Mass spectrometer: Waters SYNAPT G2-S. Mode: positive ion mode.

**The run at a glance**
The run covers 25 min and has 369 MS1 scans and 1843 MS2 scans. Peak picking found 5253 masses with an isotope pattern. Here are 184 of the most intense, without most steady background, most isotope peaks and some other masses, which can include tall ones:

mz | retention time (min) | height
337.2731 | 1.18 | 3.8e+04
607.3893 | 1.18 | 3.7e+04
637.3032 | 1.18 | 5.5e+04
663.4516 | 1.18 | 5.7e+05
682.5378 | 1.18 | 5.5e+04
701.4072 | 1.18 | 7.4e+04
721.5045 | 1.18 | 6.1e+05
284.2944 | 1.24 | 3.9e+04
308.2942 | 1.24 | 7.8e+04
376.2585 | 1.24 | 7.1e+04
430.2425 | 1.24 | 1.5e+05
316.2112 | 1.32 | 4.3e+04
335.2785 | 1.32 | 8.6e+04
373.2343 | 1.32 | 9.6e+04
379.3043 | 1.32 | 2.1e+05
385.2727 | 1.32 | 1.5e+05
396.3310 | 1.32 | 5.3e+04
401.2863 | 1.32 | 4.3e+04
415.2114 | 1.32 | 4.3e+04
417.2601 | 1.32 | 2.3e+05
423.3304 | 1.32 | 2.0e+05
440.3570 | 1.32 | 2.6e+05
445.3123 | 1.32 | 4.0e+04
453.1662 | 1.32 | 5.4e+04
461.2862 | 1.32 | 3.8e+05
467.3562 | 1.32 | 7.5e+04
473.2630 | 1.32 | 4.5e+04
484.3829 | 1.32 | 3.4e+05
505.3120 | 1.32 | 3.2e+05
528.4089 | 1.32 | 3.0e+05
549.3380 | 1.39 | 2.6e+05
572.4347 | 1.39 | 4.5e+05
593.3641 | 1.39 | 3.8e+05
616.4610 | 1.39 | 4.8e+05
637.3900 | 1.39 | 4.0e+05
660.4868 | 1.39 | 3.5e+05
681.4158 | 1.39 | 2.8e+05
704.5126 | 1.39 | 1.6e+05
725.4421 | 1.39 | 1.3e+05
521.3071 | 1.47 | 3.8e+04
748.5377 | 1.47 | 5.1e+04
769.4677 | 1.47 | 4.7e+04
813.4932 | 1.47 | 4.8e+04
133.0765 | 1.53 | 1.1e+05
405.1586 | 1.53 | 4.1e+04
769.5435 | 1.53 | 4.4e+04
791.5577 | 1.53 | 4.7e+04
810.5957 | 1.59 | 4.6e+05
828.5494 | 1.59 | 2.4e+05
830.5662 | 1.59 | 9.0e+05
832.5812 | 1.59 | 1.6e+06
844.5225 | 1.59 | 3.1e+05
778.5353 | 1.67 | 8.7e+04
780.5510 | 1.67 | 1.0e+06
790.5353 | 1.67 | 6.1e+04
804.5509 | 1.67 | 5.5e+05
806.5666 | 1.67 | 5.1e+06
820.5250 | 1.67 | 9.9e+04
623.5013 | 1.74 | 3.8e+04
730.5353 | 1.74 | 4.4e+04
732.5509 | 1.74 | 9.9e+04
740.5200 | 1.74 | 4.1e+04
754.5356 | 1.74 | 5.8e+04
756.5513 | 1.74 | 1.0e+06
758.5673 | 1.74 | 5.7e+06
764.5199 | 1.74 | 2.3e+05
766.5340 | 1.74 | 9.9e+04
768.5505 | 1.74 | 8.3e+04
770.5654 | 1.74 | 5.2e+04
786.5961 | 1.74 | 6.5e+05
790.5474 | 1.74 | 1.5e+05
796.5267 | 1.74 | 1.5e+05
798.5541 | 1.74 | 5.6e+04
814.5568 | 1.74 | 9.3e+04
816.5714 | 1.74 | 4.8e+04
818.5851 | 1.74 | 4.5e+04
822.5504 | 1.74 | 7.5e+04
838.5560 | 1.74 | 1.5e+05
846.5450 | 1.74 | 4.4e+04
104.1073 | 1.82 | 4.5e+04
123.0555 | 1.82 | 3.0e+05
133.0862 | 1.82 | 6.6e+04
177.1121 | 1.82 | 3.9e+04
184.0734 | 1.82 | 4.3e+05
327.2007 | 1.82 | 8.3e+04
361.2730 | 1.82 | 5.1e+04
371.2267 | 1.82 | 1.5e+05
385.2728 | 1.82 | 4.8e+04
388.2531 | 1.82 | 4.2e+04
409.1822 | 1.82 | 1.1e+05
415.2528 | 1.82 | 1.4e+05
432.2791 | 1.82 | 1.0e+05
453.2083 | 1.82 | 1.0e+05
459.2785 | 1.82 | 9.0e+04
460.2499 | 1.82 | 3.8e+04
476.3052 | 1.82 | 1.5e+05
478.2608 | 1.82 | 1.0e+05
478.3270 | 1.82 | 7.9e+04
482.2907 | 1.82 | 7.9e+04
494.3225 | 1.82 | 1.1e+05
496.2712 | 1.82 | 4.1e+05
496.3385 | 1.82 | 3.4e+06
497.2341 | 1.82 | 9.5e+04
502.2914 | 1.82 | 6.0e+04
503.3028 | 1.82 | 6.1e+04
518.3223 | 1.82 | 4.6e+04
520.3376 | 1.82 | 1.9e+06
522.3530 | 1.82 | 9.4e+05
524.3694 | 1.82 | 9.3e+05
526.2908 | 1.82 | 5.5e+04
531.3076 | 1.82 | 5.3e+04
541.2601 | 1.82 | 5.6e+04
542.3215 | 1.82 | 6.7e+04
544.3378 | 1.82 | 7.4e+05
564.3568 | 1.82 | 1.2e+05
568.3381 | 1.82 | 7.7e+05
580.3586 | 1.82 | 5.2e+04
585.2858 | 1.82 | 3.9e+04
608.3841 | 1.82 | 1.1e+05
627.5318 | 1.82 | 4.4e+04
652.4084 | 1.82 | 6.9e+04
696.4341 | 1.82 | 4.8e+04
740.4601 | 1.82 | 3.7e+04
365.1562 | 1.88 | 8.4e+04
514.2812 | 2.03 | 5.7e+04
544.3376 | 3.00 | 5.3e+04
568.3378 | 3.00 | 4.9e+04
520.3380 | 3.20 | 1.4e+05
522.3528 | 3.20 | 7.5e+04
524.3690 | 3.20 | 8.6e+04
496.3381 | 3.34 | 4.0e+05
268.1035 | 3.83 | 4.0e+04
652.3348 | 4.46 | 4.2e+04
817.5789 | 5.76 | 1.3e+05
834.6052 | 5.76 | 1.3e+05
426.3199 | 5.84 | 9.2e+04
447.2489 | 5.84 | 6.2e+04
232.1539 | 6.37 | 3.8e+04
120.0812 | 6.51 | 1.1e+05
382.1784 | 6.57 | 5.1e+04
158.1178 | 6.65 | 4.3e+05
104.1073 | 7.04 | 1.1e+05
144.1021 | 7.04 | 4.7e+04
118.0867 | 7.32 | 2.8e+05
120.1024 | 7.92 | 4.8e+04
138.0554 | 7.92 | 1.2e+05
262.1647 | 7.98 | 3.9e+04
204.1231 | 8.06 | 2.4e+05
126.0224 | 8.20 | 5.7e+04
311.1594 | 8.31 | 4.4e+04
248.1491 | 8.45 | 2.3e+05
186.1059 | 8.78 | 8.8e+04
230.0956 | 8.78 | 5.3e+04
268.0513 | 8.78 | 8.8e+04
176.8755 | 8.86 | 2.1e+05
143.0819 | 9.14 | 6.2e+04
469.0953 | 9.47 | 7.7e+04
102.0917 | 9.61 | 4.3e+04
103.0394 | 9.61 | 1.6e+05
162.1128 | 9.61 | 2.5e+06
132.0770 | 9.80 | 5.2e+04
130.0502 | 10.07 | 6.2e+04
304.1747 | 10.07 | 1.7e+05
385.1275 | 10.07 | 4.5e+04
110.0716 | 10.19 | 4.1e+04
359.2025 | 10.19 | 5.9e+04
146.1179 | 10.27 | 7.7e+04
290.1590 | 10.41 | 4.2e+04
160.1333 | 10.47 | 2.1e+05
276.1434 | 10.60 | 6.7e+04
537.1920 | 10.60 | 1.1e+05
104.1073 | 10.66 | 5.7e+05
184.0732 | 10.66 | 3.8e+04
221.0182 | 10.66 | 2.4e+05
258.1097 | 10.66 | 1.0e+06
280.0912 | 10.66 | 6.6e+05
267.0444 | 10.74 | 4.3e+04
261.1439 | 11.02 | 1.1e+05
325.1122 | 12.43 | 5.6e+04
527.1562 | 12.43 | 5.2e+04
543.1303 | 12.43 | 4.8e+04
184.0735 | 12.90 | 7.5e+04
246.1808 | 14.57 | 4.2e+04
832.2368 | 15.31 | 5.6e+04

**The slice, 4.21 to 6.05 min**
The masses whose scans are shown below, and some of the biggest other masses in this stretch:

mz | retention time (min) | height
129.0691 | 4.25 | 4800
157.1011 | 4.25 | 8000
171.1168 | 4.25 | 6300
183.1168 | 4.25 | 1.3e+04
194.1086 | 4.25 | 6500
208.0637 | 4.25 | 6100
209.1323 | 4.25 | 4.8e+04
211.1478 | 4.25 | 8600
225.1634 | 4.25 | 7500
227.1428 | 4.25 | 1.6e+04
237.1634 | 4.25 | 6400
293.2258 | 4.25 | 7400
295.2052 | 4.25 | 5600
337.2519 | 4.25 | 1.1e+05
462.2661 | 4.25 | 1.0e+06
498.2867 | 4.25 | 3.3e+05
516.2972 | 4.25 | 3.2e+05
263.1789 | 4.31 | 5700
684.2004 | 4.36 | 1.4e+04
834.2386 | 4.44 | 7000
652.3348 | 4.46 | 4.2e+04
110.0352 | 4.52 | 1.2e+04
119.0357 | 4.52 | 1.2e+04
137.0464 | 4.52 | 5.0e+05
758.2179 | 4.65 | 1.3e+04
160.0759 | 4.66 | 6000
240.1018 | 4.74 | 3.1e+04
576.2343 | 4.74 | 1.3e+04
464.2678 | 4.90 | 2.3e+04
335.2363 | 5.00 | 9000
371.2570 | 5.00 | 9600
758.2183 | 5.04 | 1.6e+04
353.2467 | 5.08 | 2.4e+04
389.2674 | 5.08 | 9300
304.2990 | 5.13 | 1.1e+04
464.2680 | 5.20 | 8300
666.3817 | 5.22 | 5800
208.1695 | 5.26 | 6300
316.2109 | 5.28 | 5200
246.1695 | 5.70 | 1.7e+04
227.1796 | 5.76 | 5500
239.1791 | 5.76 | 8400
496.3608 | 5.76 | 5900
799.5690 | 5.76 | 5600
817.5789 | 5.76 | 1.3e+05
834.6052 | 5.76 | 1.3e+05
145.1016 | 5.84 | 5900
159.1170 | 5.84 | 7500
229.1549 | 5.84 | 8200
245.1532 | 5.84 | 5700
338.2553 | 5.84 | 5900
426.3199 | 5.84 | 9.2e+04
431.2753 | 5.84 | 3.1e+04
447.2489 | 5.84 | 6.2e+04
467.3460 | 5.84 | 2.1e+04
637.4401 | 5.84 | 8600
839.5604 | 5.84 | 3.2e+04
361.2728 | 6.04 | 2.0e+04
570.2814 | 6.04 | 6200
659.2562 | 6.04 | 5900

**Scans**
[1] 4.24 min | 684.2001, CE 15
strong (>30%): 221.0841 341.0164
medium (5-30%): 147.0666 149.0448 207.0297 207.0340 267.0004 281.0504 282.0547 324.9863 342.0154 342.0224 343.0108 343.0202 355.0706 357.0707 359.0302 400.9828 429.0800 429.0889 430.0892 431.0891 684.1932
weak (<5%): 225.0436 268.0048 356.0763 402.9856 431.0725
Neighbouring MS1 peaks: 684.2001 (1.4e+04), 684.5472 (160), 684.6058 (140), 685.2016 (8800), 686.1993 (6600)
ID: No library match. Formula: undetermined. Small ions: 149.0448 C5H9O5+, 147.0666 C7H7N4+.

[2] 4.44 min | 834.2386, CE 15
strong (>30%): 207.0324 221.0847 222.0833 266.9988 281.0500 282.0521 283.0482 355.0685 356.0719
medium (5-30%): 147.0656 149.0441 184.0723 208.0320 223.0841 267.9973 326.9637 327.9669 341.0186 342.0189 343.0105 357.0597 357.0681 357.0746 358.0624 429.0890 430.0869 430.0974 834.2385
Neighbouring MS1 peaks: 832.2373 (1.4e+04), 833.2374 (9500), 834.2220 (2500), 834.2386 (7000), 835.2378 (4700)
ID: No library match. Formula: undetermined. Small ions: 147.0656 C6H11O4+.

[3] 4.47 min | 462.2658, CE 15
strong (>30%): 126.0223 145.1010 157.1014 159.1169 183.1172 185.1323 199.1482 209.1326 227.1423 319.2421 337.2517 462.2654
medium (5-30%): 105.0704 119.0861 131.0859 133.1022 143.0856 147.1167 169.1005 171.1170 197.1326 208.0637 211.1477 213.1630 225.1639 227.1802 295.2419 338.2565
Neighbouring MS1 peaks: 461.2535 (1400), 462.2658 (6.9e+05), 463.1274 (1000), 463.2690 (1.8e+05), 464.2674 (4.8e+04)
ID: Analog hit: Taurodeoxycholic acid | CC(CCC(=O)NCCS(=O)(=O)O)C1CCC2C3CCC4CC(O)CCC4(C)C3CC(O)C12C | [M+H-2H2O]+ | delta -2.0157 | -H2. Ion formula C26H40NO4S+. The formula is firmer than the structure.
Peaks: 105.0704 C8H9+; 119.0861 C9H11+; 126.0223 C2H8NO3S+; 131.0859 C10H11+; 143.0856 C11H11+; 145.1010 C11H13+; 147.1167 C11H15+; 157.1014 C12H13+; 159.1169 C12H15+; 171.1170 C13H15+; 183.1172 C14H15+; 185.1323 C14H17+; 197.1326 C15H17+; 199.1482 C15H19+; 208.0637 C7H14NO4S+; 209.1326 C16H17+; 211.1477 C16H19+; 213.1630 C16H21+; 225.1639 C17H21+; 227.1423 C16H19O+; 227.1802 C17H23+; 319.2421 C24H31+; 337.2517 C24H33O+; 462.2654 C26H40NO4S+ (precursor)

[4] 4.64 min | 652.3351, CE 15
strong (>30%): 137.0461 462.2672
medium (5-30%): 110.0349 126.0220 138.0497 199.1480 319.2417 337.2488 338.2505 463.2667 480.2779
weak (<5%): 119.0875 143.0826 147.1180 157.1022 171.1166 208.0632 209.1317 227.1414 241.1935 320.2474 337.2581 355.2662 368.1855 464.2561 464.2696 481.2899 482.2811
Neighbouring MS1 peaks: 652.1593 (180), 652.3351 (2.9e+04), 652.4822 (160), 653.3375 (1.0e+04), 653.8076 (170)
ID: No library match. Candidate ion formulas, none certain: C31H50N5O8S+ 0.22. Small ions: 137.0461 C5H5N4O+, 110.0349 C4H4N3O+.

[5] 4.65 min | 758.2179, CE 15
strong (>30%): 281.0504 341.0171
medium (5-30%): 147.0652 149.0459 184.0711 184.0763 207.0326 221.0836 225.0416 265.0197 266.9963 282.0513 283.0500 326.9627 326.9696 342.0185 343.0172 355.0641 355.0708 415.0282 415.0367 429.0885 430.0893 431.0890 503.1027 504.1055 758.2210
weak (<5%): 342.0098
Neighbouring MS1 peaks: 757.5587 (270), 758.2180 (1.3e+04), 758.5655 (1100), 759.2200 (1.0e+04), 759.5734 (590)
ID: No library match. Formula: undetermined. Small ions: 149.0459 C6H5N4O+, 147.0652 C6H11O4+.

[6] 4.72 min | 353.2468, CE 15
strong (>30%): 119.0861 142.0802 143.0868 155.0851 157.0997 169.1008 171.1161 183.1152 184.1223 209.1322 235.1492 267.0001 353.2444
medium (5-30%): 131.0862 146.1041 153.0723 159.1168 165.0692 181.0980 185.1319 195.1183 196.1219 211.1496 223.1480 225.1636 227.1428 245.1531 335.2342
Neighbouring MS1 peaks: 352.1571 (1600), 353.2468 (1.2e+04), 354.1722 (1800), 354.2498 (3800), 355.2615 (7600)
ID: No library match. Formula: undetermined. Small ions: 169.1008 C13H13+, 159.1168 C12H15+, 155.0851 C12H11+.

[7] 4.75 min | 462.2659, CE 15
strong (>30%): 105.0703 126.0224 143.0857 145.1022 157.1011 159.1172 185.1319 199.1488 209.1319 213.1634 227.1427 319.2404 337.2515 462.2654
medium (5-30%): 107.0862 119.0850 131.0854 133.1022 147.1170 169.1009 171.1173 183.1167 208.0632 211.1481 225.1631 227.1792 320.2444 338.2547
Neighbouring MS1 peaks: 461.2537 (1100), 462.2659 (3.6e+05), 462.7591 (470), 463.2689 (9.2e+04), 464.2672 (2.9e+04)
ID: Ion formula probably C26H40NO4S+. Confidence 0.64.
Peaks: 105.0703 C8H9+; 107.0862 C8H11+; 119.0850 C9H11+; 126.0224 C2H8NO3S+; 131.0854 C10H11+; 143.0857 C11H11+; 147.1170 C11H15+; 157.1011 C12H13+; 159.1172 C12H15+; 169.1009 C13H13+; 171.1173 C13H15+; 183.1167 C14H15+; 185.1319 C14H17+; 199.1488 C15H19+; 208.0632 C7H14NO4S+; 209.1319 C16H17+; 211.1481 C16H19+; 213.1634 C16H21+; 225.1631 C17H21+; 227.1427 C16H19O+; 227.1792 C17H23+; 462.2654 C26H40NO4S+ (precursor)

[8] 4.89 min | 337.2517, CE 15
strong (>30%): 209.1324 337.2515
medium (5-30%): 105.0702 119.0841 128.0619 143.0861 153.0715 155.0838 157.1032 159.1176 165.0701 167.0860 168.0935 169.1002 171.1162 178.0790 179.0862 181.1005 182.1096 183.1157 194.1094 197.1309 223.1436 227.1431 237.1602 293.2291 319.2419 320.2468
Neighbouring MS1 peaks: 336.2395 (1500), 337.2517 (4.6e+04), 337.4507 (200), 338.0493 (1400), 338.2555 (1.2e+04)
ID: This mass peaks at the same time as that of scan 3, whose fragments include this mass, so it may be a piece broken off in the ion source. Without that clue: Ion formula probably C24H33O+. A better scan would help confirm this. Confidence 0.76.
Peaks: 105.0702 C8H9+; 128.0619 C10H8+•; 143.0861 C11H11+; 159.1176 C12H15+; 165.0701 C13H9+; 167.0860 C13H11+; 168.0935 C13H12+•; 171.1162 C13H15+; 179.0862 C14H11+; 181.1005 C14H13+; 182.1096 C14H14+•; 194.1094 C15H14+•; 209.1324 C16H17+; 227.1431 C16H19O+; 319.2419 C24H31+ (H2O lost); 337.2515 C24H33O+ (precursor)

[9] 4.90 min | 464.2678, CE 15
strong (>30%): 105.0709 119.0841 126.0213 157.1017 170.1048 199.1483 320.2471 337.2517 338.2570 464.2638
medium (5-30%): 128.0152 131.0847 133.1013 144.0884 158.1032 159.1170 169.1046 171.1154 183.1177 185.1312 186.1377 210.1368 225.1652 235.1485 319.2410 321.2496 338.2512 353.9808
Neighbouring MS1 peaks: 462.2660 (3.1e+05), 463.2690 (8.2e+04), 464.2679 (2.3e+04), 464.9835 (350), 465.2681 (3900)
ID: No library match. Formula: undetermined. Small ions: 159.1170 C12H15+, 133.1013 C10H13+.

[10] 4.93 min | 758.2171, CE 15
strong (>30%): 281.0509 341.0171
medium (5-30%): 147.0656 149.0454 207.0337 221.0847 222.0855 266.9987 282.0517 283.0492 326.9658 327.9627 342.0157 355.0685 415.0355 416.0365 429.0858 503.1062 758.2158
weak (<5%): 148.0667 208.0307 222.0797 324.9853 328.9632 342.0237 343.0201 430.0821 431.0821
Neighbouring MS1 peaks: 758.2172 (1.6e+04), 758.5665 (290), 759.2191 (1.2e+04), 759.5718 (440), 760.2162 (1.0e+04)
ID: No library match. Formula: undetermined. Small ions: 149.0454 C6H5N4O+, 147.0656 C6H11O4+.

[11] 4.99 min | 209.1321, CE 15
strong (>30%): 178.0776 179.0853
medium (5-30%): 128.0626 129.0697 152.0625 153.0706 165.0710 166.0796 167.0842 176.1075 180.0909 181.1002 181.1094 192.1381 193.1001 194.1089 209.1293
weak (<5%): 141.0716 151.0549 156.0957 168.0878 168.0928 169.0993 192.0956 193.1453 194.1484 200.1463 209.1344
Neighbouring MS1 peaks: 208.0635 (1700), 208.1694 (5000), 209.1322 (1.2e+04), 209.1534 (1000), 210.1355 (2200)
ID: This mass peaks at the same time as that of scan 3, whose fragments include this mass, so it may be a piece broken off in the ion source. Without that clue: Ion formula probably C16H17+. May be an in-source fragment. Confidence 0.81.
Peaks: 129.0697 C10H9+ (C6H8 lost); 152.0625 C12H8+•; 153.0706 C12H9+ (C4H8 lost); 179.0853 C14H11+ (C2H6 lost); 181.1002 C14H13+ (C2H4 lost); 194.1089 C15H14+•; 209.1344 C16H17+ (precursor)

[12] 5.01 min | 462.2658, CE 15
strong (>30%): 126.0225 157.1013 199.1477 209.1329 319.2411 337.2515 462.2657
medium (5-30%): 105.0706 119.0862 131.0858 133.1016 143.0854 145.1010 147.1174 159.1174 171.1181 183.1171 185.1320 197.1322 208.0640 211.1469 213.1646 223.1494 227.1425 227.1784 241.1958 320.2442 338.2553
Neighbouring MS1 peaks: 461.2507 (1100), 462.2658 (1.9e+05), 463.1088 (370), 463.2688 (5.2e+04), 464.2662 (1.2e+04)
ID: Ion formula probably C26H40NO4S+. A better scan would help confirm this. Confidence 0.83.
Peaks: 105.0706 C8H9+; 119.0862 C9H11+; 126.0225 C2H8NO3S+; 131.0858 C10H11+; 133.1016 C10H13+; 143.0854 C11H11+; 145.1010 C11H13+; 147.1174 C11H15+; 157.1013 C12H13+; 159.1174 C12H15+; 183.1171 C14H15+; 185.1320 C14H17+; 197.1322 C15H17+; 199.1477 C15H19+; 208.0640 C7H14NO4S+; 209.1329 C16H17+; 213.1646 C16H21+; 227.1425 C16H19O+; 241.1958 C18H25+; 462.2657 C26H40NO4S+ (precursor)

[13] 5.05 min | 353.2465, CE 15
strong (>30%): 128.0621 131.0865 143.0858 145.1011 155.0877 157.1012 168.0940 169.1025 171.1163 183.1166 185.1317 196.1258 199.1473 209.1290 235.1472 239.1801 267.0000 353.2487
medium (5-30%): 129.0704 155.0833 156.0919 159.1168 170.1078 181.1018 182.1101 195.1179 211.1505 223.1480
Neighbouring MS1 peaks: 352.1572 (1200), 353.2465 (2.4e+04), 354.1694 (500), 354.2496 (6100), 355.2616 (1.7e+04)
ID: Ion formula C24H33O2+; adduct and structure open.

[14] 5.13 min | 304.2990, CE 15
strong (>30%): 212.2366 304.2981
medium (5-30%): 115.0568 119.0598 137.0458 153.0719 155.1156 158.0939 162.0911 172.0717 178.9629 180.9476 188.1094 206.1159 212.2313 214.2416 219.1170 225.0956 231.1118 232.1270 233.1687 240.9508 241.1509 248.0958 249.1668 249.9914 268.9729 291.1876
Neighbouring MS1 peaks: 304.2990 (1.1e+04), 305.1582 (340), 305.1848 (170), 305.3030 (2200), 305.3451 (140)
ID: Ion formula probably C21H38N+. Some main peaks are unassigned, so the spectrum may be mixed.

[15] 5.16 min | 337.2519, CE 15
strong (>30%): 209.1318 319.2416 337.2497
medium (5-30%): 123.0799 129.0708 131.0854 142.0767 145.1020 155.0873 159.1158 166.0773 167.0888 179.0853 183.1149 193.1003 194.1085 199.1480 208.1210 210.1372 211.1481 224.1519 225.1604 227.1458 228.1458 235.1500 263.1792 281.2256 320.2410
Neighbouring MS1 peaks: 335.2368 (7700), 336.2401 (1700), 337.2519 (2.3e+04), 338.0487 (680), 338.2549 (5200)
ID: This mass peaks at the same time as that of scan 3, which has this ion among its fragments, so it may be a piece formed before the scan. Without that clue: Ion formula probably C24H33O+. A better scan would help confirm this. Confidence 0.77.
Peaks: 123.0799 C8H11O+; 129.0708 C10H9+; 131.0854 C10H11+; 145.1020 C11H13+; 166.0773 C13H10+•; 179.0853 C14H11+; 193.1003 C15H13+; 194.1085 C15H14+•; 199.1480 C15H19+; 209.1318 C16H17+; 211.1481 C16H19+; 263.1792 C20H23+ (C4H10O lost); 281.2256 C21H29+ (C3H4O lost); 319.2416 C24H31+ (H2O lost); 337.2497 C24H33O+ (precursor)

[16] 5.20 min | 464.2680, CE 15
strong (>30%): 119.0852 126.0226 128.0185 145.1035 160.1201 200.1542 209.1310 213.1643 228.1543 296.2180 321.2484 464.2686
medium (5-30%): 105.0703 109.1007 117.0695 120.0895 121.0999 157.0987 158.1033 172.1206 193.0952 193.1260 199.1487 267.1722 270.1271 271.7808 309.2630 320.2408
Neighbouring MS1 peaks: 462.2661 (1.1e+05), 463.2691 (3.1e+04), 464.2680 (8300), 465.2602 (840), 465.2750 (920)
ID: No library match. Formula: undetermined. Small ions: 119.0852 C9H11+, 117.0695 C9H9+, 105.0703 C8H9+.

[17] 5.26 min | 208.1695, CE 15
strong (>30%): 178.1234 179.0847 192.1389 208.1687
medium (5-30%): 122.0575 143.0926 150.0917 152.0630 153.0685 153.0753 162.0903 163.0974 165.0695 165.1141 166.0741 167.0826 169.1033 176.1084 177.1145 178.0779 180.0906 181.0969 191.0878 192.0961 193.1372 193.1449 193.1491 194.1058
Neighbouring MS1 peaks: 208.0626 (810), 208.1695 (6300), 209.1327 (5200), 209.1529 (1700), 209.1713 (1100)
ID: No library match. Formula: undetermined. Small ions: 150.0917 C9H12NO+.

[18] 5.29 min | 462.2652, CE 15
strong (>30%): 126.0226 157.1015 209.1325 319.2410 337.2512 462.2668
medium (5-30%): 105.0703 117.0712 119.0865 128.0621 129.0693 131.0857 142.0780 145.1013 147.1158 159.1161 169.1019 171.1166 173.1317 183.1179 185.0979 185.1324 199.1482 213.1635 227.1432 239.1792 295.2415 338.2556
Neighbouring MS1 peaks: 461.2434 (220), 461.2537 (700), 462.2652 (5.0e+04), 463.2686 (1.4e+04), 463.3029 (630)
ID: Ion formula probably C26H40NO4S+. May be an in-source fragment. Confidence 0.64.
Peaks: 105.0703 C8H9+; 119.0865 C9H11+; 126.0226 C2H8NO3S+; 128.0621 C10H8+•; 129.0693 C10H9+; 131.0857 C10H11+; 142.0780 C11H10+•; 145.1013 C11H13+; 157.1015 C12H13+; 159.1161 C12H15+; 169.1019 C13H13+; 171.1166 C13H15+; 173.1317 C13H17+; 185.1324 C14H17+; 199.1482 C15H19+; 209.1325 C16H17+; 213.1635 C16H21+; 227.1432 C16H19O+; 239.1792 C18H23+; 295.2415 C22H31+; 462.2668 C26H40NO4S+ (precursor)

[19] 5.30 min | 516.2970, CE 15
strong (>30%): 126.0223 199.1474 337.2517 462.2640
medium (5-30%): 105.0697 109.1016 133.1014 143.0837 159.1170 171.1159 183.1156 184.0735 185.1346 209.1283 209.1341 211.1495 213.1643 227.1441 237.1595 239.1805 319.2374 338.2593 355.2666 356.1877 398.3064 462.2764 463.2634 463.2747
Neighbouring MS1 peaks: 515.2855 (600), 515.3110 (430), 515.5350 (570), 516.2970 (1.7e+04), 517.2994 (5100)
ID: Likely formula C26H45NO7S ([M+H]+, ion C26H46NO7S+). Confidence 0.98. Class: Steroids and steroid derivatives.
Possible structures for C26H45NO7S [M+H]+ (probability): 10% taurohyocholic acid, CC(CCC(=O)NCCS(=O)(=O)O)C1CCC2C3C(O)C(O)C4CC(O)CCC4(C)C3CCC12C; 8% CC(CCC(=O)NCCS(=O)(=O)O)C1CCC2C3(O)CCC4CC(O)CCC4(C)C3CC(O)C12C; 82% something else
Peaks: 105.0697 C8H9+; 109.1016 C8H13+; 126.0223 C2H8NO3S+; 133.1014 C10H13+; 159.1170 C12H15+; 199.1474 C15H19+; 213.1643 C16H21+; 337.2517 C24H33O+; 355.2666 C21H39O2S+; 463.2747 C26H41NO4S+•

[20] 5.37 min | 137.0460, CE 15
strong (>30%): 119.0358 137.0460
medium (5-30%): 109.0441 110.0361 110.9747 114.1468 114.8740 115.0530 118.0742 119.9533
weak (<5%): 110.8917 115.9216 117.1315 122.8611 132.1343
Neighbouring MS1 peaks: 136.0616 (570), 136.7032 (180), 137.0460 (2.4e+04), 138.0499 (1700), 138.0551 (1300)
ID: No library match. Formula: undetermined. Losses from the precursor: H2O to 119.0358, HCN to 110.0361.

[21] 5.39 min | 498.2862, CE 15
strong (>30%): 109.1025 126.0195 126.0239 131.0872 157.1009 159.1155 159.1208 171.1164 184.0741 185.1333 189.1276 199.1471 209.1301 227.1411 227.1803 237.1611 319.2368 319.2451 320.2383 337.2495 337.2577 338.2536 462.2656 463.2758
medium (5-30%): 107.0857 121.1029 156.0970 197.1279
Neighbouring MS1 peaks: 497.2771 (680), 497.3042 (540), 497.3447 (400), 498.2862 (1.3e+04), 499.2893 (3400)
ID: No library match. Formula: undetermined. Losses from the precursor: 2 H2O to 462.2656. Small ions: 171.1164 C13H15+, 157.1009 C12H13+, 107.0857 C8H11+.

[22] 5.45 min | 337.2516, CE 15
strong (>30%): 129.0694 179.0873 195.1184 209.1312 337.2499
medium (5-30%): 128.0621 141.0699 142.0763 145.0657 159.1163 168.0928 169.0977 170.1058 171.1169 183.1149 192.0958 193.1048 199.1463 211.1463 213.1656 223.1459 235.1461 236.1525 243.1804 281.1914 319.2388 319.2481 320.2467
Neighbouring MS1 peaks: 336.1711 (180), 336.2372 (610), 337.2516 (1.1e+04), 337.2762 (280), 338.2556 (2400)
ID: Comes out with scan 19, whose fragments include this mass, so it may be a piece broken off in the ion source. Going by this scan only: Ion formula C24H33O+; adduct and structure open. This ion alone may not settle the call.

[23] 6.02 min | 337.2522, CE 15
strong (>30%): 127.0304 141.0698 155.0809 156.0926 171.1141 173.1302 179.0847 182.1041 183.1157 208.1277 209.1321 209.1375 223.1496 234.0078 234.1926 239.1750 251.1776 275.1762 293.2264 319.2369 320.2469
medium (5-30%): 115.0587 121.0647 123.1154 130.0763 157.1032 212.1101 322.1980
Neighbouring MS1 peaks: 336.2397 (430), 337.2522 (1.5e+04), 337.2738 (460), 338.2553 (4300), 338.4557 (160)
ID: This mass peaks at the same time as that of scan 19, whose fragments include this mass, so it may be a piece formed before the scan. Without that clue: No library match. Formula: undetermined. Small ions: 141.0698 C11H9+, 121.0647 C8H9O+.

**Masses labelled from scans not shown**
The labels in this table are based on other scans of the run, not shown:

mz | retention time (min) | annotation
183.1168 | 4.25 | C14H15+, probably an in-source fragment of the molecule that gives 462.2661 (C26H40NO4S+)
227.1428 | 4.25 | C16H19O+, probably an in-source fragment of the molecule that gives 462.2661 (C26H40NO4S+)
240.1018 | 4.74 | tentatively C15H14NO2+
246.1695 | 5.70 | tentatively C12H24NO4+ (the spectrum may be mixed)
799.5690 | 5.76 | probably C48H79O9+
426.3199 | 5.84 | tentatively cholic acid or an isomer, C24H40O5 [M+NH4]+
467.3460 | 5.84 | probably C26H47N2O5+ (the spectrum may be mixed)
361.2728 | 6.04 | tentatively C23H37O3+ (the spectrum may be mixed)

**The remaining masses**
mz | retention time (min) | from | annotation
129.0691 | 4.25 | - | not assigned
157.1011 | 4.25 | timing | probably an in-source fragment of the molecule that gives 462.2661 (C26H40NO4S+)
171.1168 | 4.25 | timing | probably an in-source fragment of the molecule that gives 462.2661 (C26H40NO4S+)
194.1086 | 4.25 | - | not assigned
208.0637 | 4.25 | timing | probably an in-source fragment of the molecule that gives 462.2661 (C26H40NO4S+)
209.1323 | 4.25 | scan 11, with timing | C16H17+, probably an in-source fragment of the molecule that gives 462.2661 (C26H40NO4S+)
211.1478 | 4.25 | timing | probably an in-source fragment of the molecule that gives 462.2661 (C26H40NO4S+)
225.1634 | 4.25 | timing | probably an in-source fragment of the molecule that gives 462.2661 (C26H40NO4S+)
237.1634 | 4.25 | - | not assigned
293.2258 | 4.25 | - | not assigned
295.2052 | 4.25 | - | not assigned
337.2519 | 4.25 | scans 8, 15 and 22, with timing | C24H33O+, probably an in-source fragment of the molecule that gives 516.2972 (C26H45NO7S)
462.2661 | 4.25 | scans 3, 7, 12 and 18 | C26H40NO4S+
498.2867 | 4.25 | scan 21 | not assigned
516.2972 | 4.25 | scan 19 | probably C26H45NO7S [M+H]+
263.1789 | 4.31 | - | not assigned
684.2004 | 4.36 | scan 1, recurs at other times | not assigned (perhaps background, or a peak's tail)
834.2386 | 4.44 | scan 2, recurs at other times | not assigned (perhaps background, or a peak's tail)
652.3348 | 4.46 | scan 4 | not assigned
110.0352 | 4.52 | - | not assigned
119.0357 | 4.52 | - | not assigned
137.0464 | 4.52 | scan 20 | not assigned
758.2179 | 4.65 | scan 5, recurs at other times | not assigned (perhaps background, or a peak's tail)
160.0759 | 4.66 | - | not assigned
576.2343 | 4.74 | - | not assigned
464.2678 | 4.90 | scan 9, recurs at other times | not assigned (perhaps background, or a peak's tail)
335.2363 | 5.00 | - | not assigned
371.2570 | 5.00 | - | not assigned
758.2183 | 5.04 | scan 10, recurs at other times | not assigned (perhaps background, or a peak's tail)
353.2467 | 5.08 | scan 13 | probably C24H33O2+
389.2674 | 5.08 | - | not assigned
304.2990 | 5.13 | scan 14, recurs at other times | tentatively C21H38N+ (the spectrum may be mixed) (perhaps background, or a peak's tail)
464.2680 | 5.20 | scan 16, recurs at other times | not assigned (perhaps background, or a peak's tail)
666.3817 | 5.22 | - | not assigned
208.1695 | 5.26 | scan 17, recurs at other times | not assigned (perhaps background, or a peak's tail)
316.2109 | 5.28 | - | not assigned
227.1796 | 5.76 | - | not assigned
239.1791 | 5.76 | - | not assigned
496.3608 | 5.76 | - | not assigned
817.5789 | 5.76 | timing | probably [2M+H]+ of the molecule that gives 426.3199 (tentatively cholic acid or an isomer)
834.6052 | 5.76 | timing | probably [2M+NH4]+ of the molecule that gives 426.3199 (tentatively cholic acid or an isomer)
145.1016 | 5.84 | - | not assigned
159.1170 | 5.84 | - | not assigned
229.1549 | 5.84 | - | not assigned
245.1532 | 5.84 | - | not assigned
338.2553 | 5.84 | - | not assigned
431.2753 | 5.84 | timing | probably [M+Na]+ of the molecule that gives 426.3199 (tentatively cholic acid or an isomer)
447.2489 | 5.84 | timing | probably [M+K]+ of the molecule that gives 426.3199 (tentatively cholic acid or an isomer)
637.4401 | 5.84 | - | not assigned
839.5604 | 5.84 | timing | probably [2M+Na]+ of the molecule that gives 426.3199 (tentatively cholic acid or an isomer)
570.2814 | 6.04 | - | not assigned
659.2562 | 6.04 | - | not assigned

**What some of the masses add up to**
- At 4.25 min, 2 masses probably come from one molecule, C26H45NO7S: 516.2972 [M+H]+ and 337.2519 fragment.
- At 5.84 min, 6 masses probably come from one molecule, tentatively cholic acid or an isomer (C24H40O5): 426.3199 [M+NH4]+, 431.2753 [M+Na]+, 447.2489 [M+K]+, 817.5789 [2M+H]+, 839.5604 [2M+Na]+ and 834.6052 [2M+NH4]+.